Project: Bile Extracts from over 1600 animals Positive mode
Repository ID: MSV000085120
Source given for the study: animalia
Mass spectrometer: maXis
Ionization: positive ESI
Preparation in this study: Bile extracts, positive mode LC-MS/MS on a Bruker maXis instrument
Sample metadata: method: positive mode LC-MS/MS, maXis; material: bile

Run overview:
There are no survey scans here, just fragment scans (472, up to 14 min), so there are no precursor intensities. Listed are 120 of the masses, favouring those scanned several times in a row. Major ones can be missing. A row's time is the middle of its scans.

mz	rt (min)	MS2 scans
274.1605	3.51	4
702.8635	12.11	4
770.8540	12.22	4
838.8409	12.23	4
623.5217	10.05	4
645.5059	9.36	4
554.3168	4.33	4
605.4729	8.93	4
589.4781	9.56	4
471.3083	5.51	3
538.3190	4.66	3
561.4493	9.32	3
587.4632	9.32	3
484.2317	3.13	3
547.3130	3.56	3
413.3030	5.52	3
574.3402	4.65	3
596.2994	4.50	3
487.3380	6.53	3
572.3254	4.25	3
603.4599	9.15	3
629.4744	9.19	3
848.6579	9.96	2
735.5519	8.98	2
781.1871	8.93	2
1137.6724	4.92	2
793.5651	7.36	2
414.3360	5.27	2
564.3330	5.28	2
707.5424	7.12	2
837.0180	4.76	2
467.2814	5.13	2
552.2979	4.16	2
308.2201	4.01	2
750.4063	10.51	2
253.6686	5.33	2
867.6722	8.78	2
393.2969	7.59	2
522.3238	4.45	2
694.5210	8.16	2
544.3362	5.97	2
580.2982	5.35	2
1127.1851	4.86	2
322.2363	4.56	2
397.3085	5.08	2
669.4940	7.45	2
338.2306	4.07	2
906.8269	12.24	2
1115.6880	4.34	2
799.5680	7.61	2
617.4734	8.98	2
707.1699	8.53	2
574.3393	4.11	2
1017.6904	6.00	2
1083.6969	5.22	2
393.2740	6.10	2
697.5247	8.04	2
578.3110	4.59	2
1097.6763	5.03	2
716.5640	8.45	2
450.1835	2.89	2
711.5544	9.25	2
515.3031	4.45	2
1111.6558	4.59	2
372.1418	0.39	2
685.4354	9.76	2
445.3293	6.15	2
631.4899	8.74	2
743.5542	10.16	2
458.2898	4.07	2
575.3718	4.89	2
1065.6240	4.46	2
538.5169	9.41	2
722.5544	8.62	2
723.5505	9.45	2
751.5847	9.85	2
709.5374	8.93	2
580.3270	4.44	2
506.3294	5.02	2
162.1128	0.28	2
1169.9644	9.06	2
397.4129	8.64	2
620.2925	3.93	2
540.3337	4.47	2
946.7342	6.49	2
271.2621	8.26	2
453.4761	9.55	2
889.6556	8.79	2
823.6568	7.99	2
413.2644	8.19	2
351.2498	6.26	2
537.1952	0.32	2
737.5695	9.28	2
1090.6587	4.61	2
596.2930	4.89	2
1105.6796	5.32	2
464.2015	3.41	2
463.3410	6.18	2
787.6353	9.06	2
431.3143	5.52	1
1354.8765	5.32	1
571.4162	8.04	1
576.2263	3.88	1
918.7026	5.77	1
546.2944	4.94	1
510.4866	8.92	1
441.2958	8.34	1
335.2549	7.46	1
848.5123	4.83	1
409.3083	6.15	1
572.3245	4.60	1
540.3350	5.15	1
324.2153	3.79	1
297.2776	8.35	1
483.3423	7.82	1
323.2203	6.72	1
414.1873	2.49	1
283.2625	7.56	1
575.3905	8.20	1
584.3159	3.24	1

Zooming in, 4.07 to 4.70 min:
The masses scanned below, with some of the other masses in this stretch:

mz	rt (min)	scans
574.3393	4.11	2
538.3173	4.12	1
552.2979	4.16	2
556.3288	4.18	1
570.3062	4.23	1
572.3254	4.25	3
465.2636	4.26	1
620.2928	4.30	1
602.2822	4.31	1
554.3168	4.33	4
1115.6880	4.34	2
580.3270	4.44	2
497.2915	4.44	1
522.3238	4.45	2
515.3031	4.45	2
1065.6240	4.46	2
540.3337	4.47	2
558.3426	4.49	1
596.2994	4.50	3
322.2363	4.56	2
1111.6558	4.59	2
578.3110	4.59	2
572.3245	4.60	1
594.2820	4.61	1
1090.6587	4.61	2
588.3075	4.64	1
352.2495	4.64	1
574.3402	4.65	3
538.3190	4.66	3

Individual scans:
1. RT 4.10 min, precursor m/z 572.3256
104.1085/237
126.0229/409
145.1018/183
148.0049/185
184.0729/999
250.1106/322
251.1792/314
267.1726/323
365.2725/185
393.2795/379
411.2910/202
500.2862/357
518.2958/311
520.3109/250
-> Precursor loses 3 H2O to 518.2958. Low-mass fragments fit 145.1018 C11H13+. No formula scored well. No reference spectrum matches.

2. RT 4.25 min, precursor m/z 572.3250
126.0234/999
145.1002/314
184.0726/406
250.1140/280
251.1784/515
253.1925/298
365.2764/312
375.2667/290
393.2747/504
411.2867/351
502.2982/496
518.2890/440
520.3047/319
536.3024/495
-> Precursor loses 2 H2O to 536.3024. No formula scored well. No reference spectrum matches.

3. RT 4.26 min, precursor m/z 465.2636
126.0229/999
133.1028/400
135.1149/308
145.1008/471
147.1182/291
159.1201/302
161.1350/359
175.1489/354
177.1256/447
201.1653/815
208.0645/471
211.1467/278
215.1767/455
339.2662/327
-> Likely formula C26H44O7S ([M+H-2H2O]+, ion C26H41O5S+). Estimated probability 0.84. Likely class: Steroids and steroid derivatives.
Chance of each structure for C26H44O7S [M+H-2H2O]+:
CC(CCC(=O)OCCS(=O)(=O)O)C1CCC2C3C(O)CC4CC(O)CCC4(C)C3CCC12C (in silico) 0.14
CCOC(=O)CCC(C)C1CCC2C3C(O)CC4CC(OS(=O)(=O)O)CCC4(C)C3CCC12C (in silico) 0.05
CCC1C(O)C2C3CCC(C(C)CCC(=O)OS(=O)(=O)O)C3(C)CCC2C2(C)CCC(O)CC12 0.03
not listed 0.78
Peaks:
133.1028 C7H17S+
145.1008 C11H13+
159.1201 C9H19S+
161.1350 C9H21S+
175.1489 C13H19+
177.1256 C12H17O+
211.1467 C16H19+
339.2662 C24H35O+

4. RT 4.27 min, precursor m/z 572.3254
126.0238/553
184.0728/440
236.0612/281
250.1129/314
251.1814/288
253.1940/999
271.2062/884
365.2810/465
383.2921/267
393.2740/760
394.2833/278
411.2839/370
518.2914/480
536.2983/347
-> Best formula C29H49NO8S as [M+H]+; not identified further.
Peaks:
253.1940 C19H25+
365.2810 C26H37O+
383.2921 C26H39O2+
518.2914 C29H44NO5S+
536.2983 C29H46NO6S+

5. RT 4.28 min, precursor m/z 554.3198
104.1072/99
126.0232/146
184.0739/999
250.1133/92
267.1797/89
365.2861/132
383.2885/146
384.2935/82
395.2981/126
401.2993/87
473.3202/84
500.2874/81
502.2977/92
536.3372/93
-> Precursor ion composition C29H49NO7P+; no structure assigned.
Peaks:
104.1072 C5H14NO+

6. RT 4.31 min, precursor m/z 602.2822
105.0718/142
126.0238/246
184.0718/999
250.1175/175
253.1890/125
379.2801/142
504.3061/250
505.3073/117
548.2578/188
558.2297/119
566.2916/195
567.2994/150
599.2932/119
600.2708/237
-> Precursor loses H3PO4 to 504.3061. No formula scored well. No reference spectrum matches.

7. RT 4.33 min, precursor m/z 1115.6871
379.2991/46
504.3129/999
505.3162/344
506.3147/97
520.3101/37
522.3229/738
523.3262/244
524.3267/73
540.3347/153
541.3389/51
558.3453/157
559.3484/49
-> The ion is C58H103N2O14S2+. Estimated probability 0.93. Likely class: Steroids and steroid derivatives.

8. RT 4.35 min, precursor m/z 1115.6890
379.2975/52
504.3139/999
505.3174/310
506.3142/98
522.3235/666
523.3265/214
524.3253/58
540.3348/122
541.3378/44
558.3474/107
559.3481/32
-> The ion is C58H103N2O14S2+.

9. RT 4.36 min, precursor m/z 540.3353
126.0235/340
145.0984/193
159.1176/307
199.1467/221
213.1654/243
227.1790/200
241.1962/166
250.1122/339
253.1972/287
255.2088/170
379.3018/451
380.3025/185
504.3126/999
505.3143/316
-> The ion is C29H50NO6S+. Estimated probability 0.99. Likely class: Steroids and steroid derivatives.
Chance of each structure for C29H51NO7S [M+H-H2O]+:
CC(CCCC(C)C1CCC2C3C(O)CC4CC(O)CCC4(C)C3CC(O)C12C)C(=O)NCCS(=O)(=O)O 0.26
not listed 0.74
Peaks:
159.1176 C12H15+
199.1467 C15H19+
227.1790 C17H23+
250.1122 C10H20NO4S+
253.1972 C16H29S+
255.2088 C19H27+
504.3126 C29H46NO4S+

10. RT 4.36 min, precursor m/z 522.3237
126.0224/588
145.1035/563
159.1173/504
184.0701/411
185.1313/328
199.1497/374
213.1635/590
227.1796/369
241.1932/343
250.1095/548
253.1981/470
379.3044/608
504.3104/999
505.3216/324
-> Precursor ion composition C29H48NO5S+; no structure assigned.
Peaks:
126.0224 C2H8NO3S+
145.1035 C8H17S+
159.1173 C12H15+
185.1313 C14H17+
213.1635 C16H21+
227.1796 C17H23+
241.1932 C18H25+
250.1095 C10H20NO4S+
253.1981 C16H29S+
379.3044 C24H43OS+
504.3104 C29H46NO4S+

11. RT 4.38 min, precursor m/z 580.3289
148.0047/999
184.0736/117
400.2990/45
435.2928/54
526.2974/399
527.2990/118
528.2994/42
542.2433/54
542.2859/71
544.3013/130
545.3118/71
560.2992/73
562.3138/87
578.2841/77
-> Likely formula C29H51NO7S ([M+Na]+, ion C29H51NNaO7S+). Estimated probability 0.94.
Peaks:
562.3138 C29H49NNaO6S+

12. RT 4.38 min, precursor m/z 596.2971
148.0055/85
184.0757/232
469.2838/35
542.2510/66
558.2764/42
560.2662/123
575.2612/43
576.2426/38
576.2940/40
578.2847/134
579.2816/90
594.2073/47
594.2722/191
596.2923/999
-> Elutes with scan 11, and the two masses fit one molecule, C29H51NO7S, as [M+Na]+ there and [M+K]+ here. Without that clue: Precursor loses H2O to 578.2847, HF to 576.2940. No formula scored well. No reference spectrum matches.

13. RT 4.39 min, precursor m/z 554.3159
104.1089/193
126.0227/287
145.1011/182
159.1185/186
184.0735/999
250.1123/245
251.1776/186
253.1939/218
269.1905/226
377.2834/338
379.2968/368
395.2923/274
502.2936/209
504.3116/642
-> Low-mass fragments fit 145.1011 C11H13+. No formula scored well. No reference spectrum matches.

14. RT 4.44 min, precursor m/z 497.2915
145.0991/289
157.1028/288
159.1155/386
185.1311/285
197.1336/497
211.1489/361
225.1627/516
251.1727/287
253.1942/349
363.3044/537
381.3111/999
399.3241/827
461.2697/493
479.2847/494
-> The ion is C27H45O6S+. Estimated probability 1.00. Likely class: Steroids and steroid derivatives.
Peaks:
157.1028 C9H17S+
159.1155 C12H15+
185.1311 C14H17+
211.1489 C16H19+
225.1627 C17H21+
253.1942 C19H25+
363.3044 C24H43S+
399.3241 C27H43O2+
461.2697 C27H41O4S+
479.2847 C27H43O5S+

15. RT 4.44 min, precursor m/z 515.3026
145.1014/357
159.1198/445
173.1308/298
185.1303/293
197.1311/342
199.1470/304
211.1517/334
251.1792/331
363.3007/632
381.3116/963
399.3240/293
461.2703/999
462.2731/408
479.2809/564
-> The ion is C27H47O7S+. This ion alone may not settle the call. Estimated probability 0.91.
Peaks:
145.1014 C11H13+
159.1198 C9H19S+
173.1308 C13H17+
197.1311 C15H17+
199.1470 C15H19+
211.1517 C13H23S+
251.1792 C19H23+
461.2703 C27H41O4S+
479.2809 C27H43O5S+

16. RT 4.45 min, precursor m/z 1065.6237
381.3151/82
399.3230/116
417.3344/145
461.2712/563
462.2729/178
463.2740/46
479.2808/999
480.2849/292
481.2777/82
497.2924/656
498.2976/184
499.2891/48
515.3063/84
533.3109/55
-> The ion is C54H97O16S2+. Estimated probability 0.96. Likely class: Steroids and steroid derivatives.
Chance of each structure for C27H48O8S [2M+H]+:
CC(CCCC(C)C1CCC2C3C(O)CC4CC(O)C(O)CC4(C)C3CC(O)C12C)COS(=O)(=O)O (in silico) 0.07
CC(CCCC(C)C1CC(O)C2C3CC(O)C4(O)CC(O)CCC4(C)C3CCC12C)COS(=O)(=O)O 0.04
not listed 0.89
Peaks:
399.3230 C27H43O2+
417.3344 C27H45O3+

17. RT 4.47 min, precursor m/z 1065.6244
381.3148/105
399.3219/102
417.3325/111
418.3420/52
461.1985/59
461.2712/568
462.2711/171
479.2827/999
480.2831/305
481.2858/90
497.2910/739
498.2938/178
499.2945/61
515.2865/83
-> The ion is C54H97O16S2+. Estimated probability 0.96. Likely class: Steroids and steroid derivatives.
Chance of each structure for C27H48O8S [2M+H]+:
CC(CCCC(C)C1CCC2C3C(O)CC4CC(O)C(O)CC4(C)C3CC(O)C12C)COS(=O)(=O)O (in silico) 0.07
CC(CCCC(C)C1CC(O)C2C3CC(O)C4(O)CC(O)CCC4(C)C3CCC12C)COS(=O)(=O)O 0.04
not listed 0.89
Peaks:
399.3219 C27H43O2+
417.3325 C27H45O3+

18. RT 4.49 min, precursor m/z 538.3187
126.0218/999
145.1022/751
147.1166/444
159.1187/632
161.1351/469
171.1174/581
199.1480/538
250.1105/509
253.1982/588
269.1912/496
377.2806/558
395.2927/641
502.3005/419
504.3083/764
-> Ion formula probably C29H48NO6S+. Estimated probability 0.54.
Peaks:
126.0218 C2H8NO3S+
145.1022 C11H13+
147.1166 C11H15+
159.1187 C9H19S+
161.1351 C9H21S+
171.1174 C13H15+
199.1480 C15H19+
250.1105 C10H20NO4S+
253.1982 C16H29S+
377.2806 C27H37O+
395.2927 C27H39O2+
502.3005 C29H44NO4S+

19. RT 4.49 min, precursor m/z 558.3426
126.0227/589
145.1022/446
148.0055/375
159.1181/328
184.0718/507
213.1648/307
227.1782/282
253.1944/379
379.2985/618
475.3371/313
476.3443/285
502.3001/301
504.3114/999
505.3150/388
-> Appears at about the same time as scan 11, and together they fit one molecule, C29H51NO7S, as [M+Na]+ there and [M+H]+ here. From this scan alone: Precursor loses 3 H2O to 504.3114. Tentative formulas, best first: C29H52NO7S+ 0.30. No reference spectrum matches. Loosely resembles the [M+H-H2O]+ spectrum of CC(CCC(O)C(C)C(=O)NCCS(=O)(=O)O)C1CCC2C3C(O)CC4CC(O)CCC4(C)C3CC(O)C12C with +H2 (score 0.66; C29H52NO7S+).

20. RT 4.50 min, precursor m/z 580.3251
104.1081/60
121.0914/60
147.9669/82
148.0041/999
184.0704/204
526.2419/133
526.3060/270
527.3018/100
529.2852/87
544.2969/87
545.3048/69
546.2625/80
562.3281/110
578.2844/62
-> Ion formula probably C29H51NNaO7S+. Estimated probability 0.84. Likely class: Steroids and steroid derivatives.
Chance of each structure for C29H51NO7S [M+Na]+:
CC(CCCC(C)C1CCC2C3C(O)CC4CC(O)CCC4(C)C3CC(O)C12C)C(=O)NCCS(=O)(=O)O 0.16
not listed 0.84
Peaks:
104.1081 C5H14NO+
147.9669 CH3NNaO4S+

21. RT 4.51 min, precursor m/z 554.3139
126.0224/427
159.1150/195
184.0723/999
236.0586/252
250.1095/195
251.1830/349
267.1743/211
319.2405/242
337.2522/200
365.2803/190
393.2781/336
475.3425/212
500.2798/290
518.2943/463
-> Precursor loses 2 H2O to 518.2943, 3 H2O to 500.2798. No formula scored well. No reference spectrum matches. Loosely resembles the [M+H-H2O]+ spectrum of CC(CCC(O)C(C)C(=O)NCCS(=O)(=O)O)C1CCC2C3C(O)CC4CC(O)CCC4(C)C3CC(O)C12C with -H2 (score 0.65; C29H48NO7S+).

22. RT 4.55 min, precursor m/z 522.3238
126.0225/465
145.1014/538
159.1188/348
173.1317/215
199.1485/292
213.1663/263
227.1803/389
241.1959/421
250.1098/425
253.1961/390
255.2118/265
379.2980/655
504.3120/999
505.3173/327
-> Level 3: related to the [M+H-2H2O]+ ion of (((3a,7a,14a)-3,7,14-trihydroxy-24-oxocholan-24-yl)amino)ethanesulfonic acid, CC(CCC(=O)NCCS(=O)(=O)O)C1CCC2(O)C3C(O)CC4CC(O)CCC4(C)C3CCC12C, with +C3H6 (+42.0470 Da). Ion formula C29H48NO5S+. The formula is firmer than the structure.
Peaks:
126.0225 C2H8NO3S+
145.1014 C11H13+
159.1188 C9H19S+
173.1317 C13H17+
199.1485 C15H19+
213.1663 C13H25S+
250.1098 C10H20NO4S+
379.2980 C27H39O+
504.3120 C29H46NO4S+

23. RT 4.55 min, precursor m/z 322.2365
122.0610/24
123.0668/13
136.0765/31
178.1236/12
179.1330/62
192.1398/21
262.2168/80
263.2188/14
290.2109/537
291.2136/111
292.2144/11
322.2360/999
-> Tentatively methyl 12-(5-hydroxy-6-methyl-2-pyridinyl)dodecanoate, COC(=O)CCCCCCCCCCCc1ccc(O)c(C)n1 or a related isomer (C19H31NO3, [M+H]+). Estimated probability 0.51.
Chance of each structure for C19H31NO3 [M+H]+:
methyl 12-(5-hydroxy-6-methyl-2-pyridinyl)dodecanoate, COC(=O)CCCCCCCCCCCc1ccc(O)c(C)n1 0.27
not listed 0.73
Peaks:
122.0610 C7H8NO+
136.0765 C8H10NO+
262.2168 C17H28NO+
290.2109 C18H28NO2+
322.2360 C19H32NO3+ precursor

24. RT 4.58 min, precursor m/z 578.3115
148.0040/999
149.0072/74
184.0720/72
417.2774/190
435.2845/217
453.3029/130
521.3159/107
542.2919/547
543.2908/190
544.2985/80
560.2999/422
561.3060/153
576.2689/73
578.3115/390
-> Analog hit: Taurodeoxycholic acid | CC(CCC(=O)NCCS(=O)(=O)O)C1CCC2C3CCC4CC(O)CCC4(C)C3CC(O)C12C | [M+Na]+ | delta +56.0262 | +C3H4O. That gives C29H49NO7S ([M+Na]+). The formula is firmer than the structure.
Peaks:
560.2999 C29H47NNaO6S+
578.3115 C29H49NNaO7S+ precursor

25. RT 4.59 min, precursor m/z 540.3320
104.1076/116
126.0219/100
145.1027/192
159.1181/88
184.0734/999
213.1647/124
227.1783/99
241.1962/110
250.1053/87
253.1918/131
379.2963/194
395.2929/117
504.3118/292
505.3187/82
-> Precursor loses 2 H2O to 504.3118. Low-mass fragments fit 104.1076 C5H14NO+. No formula scored well. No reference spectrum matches.

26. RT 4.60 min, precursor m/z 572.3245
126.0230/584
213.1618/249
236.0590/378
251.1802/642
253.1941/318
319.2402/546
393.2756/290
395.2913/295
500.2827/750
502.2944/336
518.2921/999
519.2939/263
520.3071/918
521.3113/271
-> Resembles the [M+H]+ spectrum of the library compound (CC(CCC(O)C(C)C(=O)NCCS(=O)(=O)O)C1CCC2C3C(O)CC4CC(O)CCC4(C)C3CC(O)C12C, m/z 574.3408); the precursor differs by -H2. So [M+H]+ of C29H49NO8S. Treat the relationship as a lead only.
Peaks:
126.0230 C2H8NO3S+
213.1618 C16H21+
236.0590 C8H14NO5S+
253.1941 C19H25+
393.2756 C27H37O2+
395.2913 C27H39O2+
500.2827 C29H42NO4S+
518.2921 C29H44NO5S+

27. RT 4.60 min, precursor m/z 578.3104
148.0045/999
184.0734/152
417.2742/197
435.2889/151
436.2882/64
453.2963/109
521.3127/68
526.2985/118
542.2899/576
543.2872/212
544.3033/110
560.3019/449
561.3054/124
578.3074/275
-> Likely formula C29H49NO7S ([M+Na]+, ion C29H49NNaO7S+). Estimated probability 0.95.
Peaks:
148.0045 C2H7NNaO3S+
560.3019 C29H47NNaO6S+
578.3074 C29H49NNaO7S+ precursor

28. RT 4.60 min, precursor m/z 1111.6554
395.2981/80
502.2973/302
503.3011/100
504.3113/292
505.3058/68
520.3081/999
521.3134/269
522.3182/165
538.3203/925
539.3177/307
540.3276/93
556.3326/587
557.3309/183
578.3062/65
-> Comes out with scan 24, and the two masses fit one molecule, C29H49NO7S, as [M+Na]+ there and [2M+H]+ here. So this ion is probably C58H99N2O14S2+.

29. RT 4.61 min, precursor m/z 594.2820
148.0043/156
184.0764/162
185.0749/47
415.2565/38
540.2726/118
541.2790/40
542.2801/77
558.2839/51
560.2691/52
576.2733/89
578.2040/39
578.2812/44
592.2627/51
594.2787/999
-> Comes out with scan 24, and the two masses fit one molecule, C29H49NO7S, as [M+Na]+ there and [M+K]+ here. From this scan alone: Precursor loses H2O to 576.2733. No formula scored well. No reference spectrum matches.

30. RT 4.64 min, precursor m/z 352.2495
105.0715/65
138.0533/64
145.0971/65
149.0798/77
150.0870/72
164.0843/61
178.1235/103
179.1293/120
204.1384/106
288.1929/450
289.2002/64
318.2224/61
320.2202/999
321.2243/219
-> Likely formula C20H33NO4 ([M+H]+, ion C20H34NO4+). Estimated probability 0.91.
Chance of each structure for C20H33NO4 [M+H]+:
CCCCCCCCCC1C(C(=O)OC)=C(C)NC(C)=C1C(=O)OC (in silico) 0.05
C=C1CCCC2(C)CC3OC(=O)C(CN(C)CC(OC)OC)C3CC12 0.04
CCCCCC(=O)C=CC1CCC(=O)N1CCCCCCC(=O)OC 0.03
not listed 0.88
Peaks:
138.0533 C7H8NO2+
149.0798 C6H13O4+
178.1235 C11H16NO+
179.1293 C8H19O4+
204.1384 C13H18NO+
288.1929 C18H26NO2+
320.2202 C19H30NO3+

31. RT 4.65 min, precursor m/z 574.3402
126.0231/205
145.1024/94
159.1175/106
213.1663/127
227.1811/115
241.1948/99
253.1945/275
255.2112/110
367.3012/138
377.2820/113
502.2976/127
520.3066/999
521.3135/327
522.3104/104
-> C29H51NO8S, [M+H]+: CC(CCC(O)C(C)C(=O)NCCS(=O)(=O)O)C1CCC2C3C(O)CC4CC(O)CCC4(C)C3CC(O)C12C or an isomer (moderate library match).
Peaks:
126.0231 C2H8NO3S+
145.1024 C11H13+
159.1175 C12H15+
213.1663 C13H25S+
241.1948 C18H25+
253.1945 C19H25+
255.2112 C19H27+
377.2820 C27H37O+
502.2976 C29H44NO4S+
520.3066 C29H46NO5S+
521.3135 C26H49O8S+

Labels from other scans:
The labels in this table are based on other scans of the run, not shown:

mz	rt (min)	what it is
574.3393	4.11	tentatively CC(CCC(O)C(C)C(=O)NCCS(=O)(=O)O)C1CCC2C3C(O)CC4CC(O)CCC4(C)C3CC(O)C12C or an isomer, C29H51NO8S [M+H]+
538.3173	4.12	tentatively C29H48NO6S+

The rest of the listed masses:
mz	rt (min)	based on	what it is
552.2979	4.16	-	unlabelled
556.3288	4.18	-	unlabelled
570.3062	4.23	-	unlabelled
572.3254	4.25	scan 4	probably C29H49NO8S [M+H]+
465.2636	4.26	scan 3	probably C26H44O7S [M+H-2H2O]+
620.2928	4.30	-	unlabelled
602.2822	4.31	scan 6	unlabelled
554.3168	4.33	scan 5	C29H49NO7P+
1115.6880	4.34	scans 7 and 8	C58H103N2O14S2+
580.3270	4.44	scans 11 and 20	probably C29H51NO7S [M+Na]+
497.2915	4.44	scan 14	C27H45O6S+
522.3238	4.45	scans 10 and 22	C29H48NO5S+
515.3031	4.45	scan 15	probably C27H47O7S+
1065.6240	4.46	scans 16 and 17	C54H97O16S2+
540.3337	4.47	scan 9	C29H50NO6S+
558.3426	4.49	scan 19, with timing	probably [M+H]+ of the molecule that gives 580.3270 (C29H51NO7S)
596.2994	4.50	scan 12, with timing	probably [M+K]+ of the molecule that gives 580.3270 (C29H51NO7S)
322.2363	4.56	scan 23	tentatively methyl 12-(5-hydroxy-6-methyl-2-pyridinyl)dodecanoate or an isomer, C19H31NO3 [M+H]+
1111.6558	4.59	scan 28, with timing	probably [2M+H]+ of the molecule that gives 578.3110 (C29H49NO7S)
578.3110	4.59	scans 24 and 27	probably C29H49NO7S [M+Na]+
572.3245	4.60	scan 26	probably C29H49NO8S [M+H]+
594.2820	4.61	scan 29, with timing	probably [M+K]+ of the molecule that gives 578.3110 (C29H49NO7S)
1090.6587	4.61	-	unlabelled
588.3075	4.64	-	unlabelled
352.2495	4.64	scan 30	probably C20H33NO4 [M+H]+
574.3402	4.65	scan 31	tentatively CC(CCC(O)C(C)C(=O)NCCS(=O)(=O)O)C1CCC2C3C(O)CC4CC(O)CCC4(C)C3CC(O)C12C or an isomer, C29H51NO8S [M+H]+
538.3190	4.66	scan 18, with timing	probably [M+H-2H2O]+ of the molecule that gives 574.3402 (C29H51NO8S)

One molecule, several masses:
- At 4.44 min, 3 masses probably come from one molecule, C29H51NO7S: 580.3270 [M+Na]+, 558.3426 [M+H]+ and 596.2994 [M+K]+.
- At 4.59 min, 3 masses probably come from one molecule, C29H49NO7S: 578.3110 [M+Na]+, 594.2820 [M+K]+ and 1111.6558 [2M+H]+.
- At 4.65 min, 2 masses probably come from one molecule, tentatively CC(CCC(O)C(C)C(=O)NCCS(=O)(=O)O)C1CCC2C3C(O)CC4CC(O)CCC4(C)C3CC(O)C12C or an isomer (C29H51NO8S): 574.3402 [M+H]+ and 538.3190 [M+H-2H2O]+.